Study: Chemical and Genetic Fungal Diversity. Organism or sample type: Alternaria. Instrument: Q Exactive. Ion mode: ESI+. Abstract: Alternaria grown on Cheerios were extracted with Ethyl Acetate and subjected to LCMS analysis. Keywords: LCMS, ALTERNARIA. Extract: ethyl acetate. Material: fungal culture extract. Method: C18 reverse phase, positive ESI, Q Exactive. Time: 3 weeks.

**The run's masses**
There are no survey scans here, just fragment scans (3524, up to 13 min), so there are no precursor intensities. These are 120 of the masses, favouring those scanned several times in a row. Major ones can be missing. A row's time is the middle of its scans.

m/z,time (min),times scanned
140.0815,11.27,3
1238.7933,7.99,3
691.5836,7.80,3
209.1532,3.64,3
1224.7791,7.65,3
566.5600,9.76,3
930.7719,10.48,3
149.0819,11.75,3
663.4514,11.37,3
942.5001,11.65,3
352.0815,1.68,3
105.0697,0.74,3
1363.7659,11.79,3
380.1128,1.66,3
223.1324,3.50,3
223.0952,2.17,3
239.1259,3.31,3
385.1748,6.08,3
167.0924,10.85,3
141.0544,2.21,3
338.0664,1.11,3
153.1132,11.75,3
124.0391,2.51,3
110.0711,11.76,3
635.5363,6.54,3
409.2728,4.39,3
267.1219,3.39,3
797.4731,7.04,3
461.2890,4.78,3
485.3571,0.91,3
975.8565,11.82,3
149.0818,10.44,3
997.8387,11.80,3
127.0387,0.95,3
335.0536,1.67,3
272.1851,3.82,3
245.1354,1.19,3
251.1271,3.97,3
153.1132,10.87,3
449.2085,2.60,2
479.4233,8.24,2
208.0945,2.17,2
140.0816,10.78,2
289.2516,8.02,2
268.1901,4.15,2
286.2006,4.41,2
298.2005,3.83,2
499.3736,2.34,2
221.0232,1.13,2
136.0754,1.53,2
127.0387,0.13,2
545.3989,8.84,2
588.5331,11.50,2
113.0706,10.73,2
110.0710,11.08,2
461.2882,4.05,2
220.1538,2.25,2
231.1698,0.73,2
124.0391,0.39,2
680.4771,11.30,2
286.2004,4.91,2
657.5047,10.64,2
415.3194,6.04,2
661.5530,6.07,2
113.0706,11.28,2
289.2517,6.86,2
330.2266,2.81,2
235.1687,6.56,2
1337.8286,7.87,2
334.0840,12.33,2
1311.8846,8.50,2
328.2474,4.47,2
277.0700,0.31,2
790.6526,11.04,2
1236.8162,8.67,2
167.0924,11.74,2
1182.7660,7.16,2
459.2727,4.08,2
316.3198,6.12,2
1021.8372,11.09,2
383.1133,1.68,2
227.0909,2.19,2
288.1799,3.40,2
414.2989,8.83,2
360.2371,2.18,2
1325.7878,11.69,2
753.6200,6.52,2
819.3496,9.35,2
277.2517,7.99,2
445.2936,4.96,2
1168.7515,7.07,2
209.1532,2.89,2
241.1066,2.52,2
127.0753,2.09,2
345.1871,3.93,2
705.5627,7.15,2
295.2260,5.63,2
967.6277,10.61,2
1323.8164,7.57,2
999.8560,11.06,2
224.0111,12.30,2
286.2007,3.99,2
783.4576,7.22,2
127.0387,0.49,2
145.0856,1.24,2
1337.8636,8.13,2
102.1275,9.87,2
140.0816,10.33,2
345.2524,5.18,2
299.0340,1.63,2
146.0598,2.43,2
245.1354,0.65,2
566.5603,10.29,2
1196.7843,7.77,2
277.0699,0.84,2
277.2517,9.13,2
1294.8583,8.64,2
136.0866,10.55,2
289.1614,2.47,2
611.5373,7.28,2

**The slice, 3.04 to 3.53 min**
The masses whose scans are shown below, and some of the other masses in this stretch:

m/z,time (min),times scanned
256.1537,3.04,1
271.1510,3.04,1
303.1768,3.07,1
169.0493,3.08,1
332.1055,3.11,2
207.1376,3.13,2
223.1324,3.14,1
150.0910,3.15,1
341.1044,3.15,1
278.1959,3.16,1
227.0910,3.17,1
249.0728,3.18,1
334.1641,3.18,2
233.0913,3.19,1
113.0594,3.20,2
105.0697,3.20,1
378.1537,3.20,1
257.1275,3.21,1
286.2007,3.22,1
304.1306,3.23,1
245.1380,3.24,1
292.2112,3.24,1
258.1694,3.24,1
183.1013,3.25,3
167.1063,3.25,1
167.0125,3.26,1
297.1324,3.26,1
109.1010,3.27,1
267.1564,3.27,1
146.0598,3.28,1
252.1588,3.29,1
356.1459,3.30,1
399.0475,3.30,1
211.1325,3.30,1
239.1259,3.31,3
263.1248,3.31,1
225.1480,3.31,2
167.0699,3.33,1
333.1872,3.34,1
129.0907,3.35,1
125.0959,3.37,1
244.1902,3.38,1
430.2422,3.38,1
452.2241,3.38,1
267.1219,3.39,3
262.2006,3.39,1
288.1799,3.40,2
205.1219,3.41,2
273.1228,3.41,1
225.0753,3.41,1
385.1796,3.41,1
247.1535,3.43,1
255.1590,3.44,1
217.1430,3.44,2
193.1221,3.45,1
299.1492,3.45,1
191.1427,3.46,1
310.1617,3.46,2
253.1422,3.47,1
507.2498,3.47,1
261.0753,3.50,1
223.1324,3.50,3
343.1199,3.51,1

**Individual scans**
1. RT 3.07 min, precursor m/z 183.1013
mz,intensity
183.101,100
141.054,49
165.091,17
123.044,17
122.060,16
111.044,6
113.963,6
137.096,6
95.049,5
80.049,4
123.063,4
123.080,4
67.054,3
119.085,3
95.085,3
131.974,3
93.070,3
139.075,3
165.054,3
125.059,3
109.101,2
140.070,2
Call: The ion is C10H15O3+.

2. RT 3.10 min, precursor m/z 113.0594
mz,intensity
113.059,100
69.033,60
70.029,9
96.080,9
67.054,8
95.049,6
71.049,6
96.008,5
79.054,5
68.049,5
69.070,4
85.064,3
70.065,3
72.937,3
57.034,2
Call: The ion is C6H9O2+. May be an in-source fragment.

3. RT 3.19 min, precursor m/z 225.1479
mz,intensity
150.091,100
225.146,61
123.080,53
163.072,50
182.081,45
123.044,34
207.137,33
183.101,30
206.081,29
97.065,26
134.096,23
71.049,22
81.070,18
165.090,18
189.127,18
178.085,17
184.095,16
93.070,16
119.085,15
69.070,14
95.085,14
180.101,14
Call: Mass differences fit H2O to 207.137, 2 H2O to 189.127, C3H6 to 183.101. By mass alone: 150.091 C9H12NO+, 123.080 C8H11O+, 123.044 C7H7O2+, 97.065 C6H9O+, 71.049 C4H7O+. No formula scored well. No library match.

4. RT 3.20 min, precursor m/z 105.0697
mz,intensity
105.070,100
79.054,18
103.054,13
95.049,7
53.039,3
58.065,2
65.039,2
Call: Fragments: 79.054 C6H7+, 65.039 C5H5+, 53.039 C4H5+. The ion is C8H9+.

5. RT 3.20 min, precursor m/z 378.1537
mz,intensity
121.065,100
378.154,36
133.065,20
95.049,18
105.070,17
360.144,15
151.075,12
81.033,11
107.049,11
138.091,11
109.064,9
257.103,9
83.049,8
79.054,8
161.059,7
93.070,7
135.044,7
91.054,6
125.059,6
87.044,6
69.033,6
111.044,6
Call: Tentative composition C19H24NO7+.

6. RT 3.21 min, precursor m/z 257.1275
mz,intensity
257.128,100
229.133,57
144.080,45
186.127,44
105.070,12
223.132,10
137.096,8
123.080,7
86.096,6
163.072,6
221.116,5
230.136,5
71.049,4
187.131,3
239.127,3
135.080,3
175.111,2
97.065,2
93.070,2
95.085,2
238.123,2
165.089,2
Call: Mass differences fit CO to 229.133. Tentative composition C15H17N2O2+. This scan alone may not settle the call.

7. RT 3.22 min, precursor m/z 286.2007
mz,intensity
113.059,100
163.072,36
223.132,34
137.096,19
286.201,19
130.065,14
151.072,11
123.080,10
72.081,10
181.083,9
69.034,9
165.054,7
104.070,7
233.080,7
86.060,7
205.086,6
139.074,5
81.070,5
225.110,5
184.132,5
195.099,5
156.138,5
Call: Tentative composition C15H28NO4+.

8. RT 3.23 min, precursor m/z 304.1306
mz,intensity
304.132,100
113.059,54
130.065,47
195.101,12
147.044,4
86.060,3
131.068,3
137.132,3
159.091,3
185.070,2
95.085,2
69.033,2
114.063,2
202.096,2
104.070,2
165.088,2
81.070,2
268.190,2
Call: By mass alone: 137.132 C10H17+, 130.065 C9H8N+, 113.059 C6H9O2+, 86.060 C4H8NO+. Commonly read as 130.065 (indole methylene), though other structures fit. Formula candidates: C12H22N3O4S+ 0.51. The first would be C12H21N3O4S as [M+H]+. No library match.

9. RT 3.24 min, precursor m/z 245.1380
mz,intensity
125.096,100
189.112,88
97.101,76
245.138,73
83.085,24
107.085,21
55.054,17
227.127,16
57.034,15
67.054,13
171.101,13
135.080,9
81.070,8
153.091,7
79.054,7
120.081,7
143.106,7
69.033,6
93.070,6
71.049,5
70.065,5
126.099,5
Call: Fragment formulas: 189.112 C9H17O4+, 125.096 C8H13O+, 107.085 C8H11+, 97.101 C7H13+, 83.085 C6H11+, 55.054 C4H7+. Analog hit: Diethyl 2-methyl-3-oxosuccinate | CCOC(=O)C(=O)C(C)C(=O)OCC | [M+H]+ | delta +42.0470 | +C3H6. So [M+H]+ of C12H20O5. The scaffold is a hypothesis.

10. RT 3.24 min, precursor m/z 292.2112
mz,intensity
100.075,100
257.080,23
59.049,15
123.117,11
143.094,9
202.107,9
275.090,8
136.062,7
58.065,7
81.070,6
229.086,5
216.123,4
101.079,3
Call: Peaks explained: 100.075 C5H10NO+, 59.049 C3H7O+. Tentative composition C14H30NO5+.

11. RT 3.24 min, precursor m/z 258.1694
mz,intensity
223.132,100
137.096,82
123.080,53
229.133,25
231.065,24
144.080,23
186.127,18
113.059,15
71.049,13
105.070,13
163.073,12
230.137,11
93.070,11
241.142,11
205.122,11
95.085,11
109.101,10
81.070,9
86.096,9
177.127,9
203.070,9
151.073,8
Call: The ion is C13H24NO4+.

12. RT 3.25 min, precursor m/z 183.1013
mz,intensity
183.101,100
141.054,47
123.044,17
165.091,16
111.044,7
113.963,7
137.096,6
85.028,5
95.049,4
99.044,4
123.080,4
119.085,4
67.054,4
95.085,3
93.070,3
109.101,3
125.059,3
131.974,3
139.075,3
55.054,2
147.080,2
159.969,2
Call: Assigned ions: 165.091 C10H13O2+, 141.054 C7H9O3+, 123.044 C7H7O2+. The ion is C10H15O3+.

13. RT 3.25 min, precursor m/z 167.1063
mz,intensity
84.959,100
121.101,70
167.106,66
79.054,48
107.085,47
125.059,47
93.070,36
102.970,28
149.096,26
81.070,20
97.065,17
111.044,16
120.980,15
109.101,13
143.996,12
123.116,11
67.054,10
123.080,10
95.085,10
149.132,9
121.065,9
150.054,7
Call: Mass differences fit H2O to 149.096, C3H6 to 125.059, C4H8 to 111.044, C2H4O2 to 107.085. Likely formula C10H14O2 ([M+H]+, ion C10H15O2+).
Chance of each structure for C10H14O2 [M+H]+: Perillic acid, C=C(C)C1CC=C(C(=O)O)CC1, p=0.20; myrtenic acid, CC1(C)C2CC=C(C(=O)O)C1C2, p=0.06; something else, p=0.74

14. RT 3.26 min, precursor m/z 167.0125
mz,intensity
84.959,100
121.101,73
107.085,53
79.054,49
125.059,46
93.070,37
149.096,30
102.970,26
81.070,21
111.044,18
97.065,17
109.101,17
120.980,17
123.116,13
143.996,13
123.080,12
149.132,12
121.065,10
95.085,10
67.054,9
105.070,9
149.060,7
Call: Reads as inorganic or metal-containing ion. This scan alone may not settle the call.

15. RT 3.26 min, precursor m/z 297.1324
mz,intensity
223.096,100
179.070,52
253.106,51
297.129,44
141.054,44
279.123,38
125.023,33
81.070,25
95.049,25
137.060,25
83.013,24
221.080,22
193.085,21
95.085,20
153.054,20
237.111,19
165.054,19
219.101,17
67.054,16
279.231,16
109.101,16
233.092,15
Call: Likely formula C15H20O6 ([M+H]+, ion C15H21O6+).

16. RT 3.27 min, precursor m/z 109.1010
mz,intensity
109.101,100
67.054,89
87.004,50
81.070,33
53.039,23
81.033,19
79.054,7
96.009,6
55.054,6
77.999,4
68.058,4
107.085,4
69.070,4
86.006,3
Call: The ion is C8H13+.

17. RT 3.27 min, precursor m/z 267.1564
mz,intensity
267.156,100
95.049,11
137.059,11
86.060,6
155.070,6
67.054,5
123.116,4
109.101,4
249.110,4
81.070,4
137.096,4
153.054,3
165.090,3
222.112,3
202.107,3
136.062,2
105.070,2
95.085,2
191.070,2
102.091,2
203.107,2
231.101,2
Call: By mass alone: 136.062 C5H6N5+, 109.101 C8H13+, 86.060 C4H8NO+, 81.070 C6H9+, 67.054 C5H7+. Commonly read as 136.062 (protonated adenine), though other structures fit. No formula scored well. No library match.

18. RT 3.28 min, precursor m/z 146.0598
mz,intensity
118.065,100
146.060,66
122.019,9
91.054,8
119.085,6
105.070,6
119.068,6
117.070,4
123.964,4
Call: Mass differences fit CO to 118.065. The ion is C9H8NO+. This scan alone may not settle the call.

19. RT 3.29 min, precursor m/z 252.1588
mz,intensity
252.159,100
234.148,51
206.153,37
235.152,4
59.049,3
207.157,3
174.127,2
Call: Peaks explained: 234.148 C14H20NO2+, 206.153 C13H20NO+. The ion is C14H22NO3+.

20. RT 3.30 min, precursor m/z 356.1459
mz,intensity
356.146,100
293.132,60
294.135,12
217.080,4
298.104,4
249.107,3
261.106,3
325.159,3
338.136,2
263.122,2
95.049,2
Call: Tentative composition C18H23NNaO5+. Another ion of the same compound would help confirm this.

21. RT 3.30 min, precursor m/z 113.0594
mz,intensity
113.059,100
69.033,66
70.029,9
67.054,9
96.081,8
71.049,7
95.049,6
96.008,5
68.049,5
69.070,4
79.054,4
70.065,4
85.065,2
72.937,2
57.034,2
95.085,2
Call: The ion is C6H9O2+. May be an in-source fragment.

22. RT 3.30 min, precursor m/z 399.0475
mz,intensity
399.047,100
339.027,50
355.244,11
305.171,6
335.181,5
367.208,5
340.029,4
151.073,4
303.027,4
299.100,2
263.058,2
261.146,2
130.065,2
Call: Mass differences fit C2H4O2 to 339.027. Likely formula C15H18Cl2N2O5 ([M+Na]+, ion C15H18Cl2N2NaO5+). Another ion of the same compound would help confirm this.

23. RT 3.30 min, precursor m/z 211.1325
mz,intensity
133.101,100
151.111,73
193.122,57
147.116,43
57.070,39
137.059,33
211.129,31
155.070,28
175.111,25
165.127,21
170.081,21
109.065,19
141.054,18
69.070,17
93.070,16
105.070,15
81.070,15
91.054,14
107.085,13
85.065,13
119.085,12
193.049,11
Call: C12H18O3, seen as [M+H]+. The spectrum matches Jasmonic acid, CCC=CCC1C(=O)CCC1CC(=O)O (MSI level 2).

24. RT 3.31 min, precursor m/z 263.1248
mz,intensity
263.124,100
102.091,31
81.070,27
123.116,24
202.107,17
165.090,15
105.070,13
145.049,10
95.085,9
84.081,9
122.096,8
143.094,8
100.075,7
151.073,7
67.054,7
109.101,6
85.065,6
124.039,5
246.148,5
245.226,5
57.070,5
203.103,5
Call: Mass differences fit C2H4O2 to 203.103. By mass alone: 145.049 C6H9O4+, 105.070 C8H9+, 102.091 C5H12NO+, 95.085 C7H11+, 81.070 C6H9+. No formula scored well. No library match.

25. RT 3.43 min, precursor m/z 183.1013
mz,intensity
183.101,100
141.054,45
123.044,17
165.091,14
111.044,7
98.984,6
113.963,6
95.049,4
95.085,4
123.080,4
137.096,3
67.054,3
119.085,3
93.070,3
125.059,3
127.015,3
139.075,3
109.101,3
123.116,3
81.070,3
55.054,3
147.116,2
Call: The ion is C10H15O3+.

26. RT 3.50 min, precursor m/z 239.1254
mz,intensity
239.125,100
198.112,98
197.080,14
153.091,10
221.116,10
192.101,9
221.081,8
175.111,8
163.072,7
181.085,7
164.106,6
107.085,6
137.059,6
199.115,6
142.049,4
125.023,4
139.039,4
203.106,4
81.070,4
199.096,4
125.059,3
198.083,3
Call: The ion is C11H20NaO4+. Another ion of the same compound would help confirm this. Some main peaks are unassigned, so the spectrum may be mixed.

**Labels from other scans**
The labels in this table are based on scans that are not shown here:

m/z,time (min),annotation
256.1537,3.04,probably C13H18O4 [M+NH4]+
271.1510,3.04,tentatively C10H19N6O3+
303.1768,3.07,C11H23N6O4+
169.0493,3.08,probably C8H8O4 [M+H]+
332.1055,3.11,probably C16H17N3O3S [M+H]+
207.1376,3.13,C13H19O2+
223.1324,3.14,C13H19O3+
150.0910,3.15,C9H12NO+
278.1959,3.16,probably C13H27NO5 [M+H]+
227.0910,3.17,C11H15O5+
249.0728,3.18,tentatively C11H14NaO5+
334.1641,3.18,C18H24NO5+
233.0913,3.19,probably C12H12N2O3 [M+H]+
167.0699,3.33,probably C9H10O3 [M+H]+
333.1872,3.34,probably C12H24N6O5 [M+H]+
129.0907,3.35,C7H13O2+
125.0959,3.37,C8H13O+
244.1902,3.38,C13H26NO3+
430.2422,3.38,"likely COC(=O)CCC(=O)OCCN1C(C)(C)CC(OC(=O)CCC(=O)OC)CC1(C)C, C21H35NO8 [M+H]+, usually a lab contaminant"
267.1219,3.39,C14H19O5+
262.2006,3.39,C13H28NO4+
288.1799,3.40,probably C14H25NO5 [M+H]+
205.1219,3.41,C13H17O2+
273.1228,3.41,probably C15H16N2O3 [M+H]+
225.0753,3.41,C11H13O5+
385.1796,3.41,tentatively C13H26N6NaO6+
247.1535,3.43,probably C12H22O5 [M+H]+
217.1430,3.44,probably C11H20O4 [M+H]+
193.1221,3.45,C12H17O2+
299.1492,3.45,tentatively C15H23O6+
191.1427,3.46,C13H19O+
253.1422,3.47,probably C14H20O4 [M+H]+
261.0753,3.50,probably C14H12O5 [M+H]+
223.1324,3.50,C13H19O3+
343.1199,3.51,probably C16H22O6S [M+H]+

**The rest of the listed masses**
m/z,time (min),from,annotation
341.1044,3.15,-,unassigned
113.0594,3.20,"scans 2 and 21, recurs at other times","C6H9O2+ (perhaps background, or a peak's tail)"
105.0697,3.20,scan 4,probably C8H9+
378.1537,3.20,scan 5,tentatively C19H24NO7+
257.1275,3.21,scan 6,tentatively C15H17N2O2+
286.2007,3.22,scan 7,tentatively C15H28NO4+
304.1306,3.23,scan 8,unassigned
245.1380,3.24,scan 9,probably C12H20O5 [M+H]+
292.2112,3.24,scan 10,tentatively C14H30NO5+
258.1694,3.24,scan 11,C13H24NO4+
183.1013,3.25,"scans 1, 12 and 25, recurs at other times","C10H15O3+ (perhaps background, or a peak's tail)"
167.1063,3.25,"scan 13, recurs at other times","probably C10H14O2 [M+H]+ (perhaps background, or a peak's tail)"
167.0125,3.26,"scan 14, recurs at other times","probably an inorganic or metal-containing ion (perhaps background, or a peak's tail)"
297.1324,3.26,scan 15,probably C15H20O6 [M+H]+
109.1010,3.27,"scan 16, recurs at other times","C8H13+ (perhaps background, or a peak's tail)"
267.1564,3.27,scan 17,unassigned
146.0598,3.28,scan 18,probably C9H8NO+
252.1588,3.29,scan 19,C14H22NO3+
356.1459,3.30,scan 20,tentatively C18H23NNaO5+
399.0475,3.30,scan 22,probably C15H18Cl2N2O5 [M+Na]+
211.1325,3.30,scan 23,"putatively Jasmonic acid, C12H18O3 [M+H]+"
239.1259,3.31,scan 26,probably C11H20NaO4+ (the spectrum may be mixed)
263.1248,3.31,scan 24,unassigned
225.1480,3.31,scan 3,unassigned
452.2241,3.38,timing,"probably [M+Na]+ of the molecule that gives 430.2422 (C21H35NO8), usually a lab contaminant"
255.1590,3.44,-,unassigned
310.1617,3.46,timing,probably [M+Na]+ of the molecule that gives 288.1799 (C14H25NO5)
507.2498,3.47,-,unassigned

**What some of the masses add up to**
- At 3.38 min, 2 masses probably come from one molecule, likely COC(=O)CCC(=O)OCCN1C(C)(C)CC(OC(=O)CCC(=O)OC)CC1(C)C (C21H35NO8), usually a lab contaminant: 430.2422 [M+H]+ and 452.2241 [M+Na]+.
- At 3.40 min, 2 masses probably come from one molecule, C14H25NO5: 288.1799 [M+H]+ and 310.1617 [M+Na]+.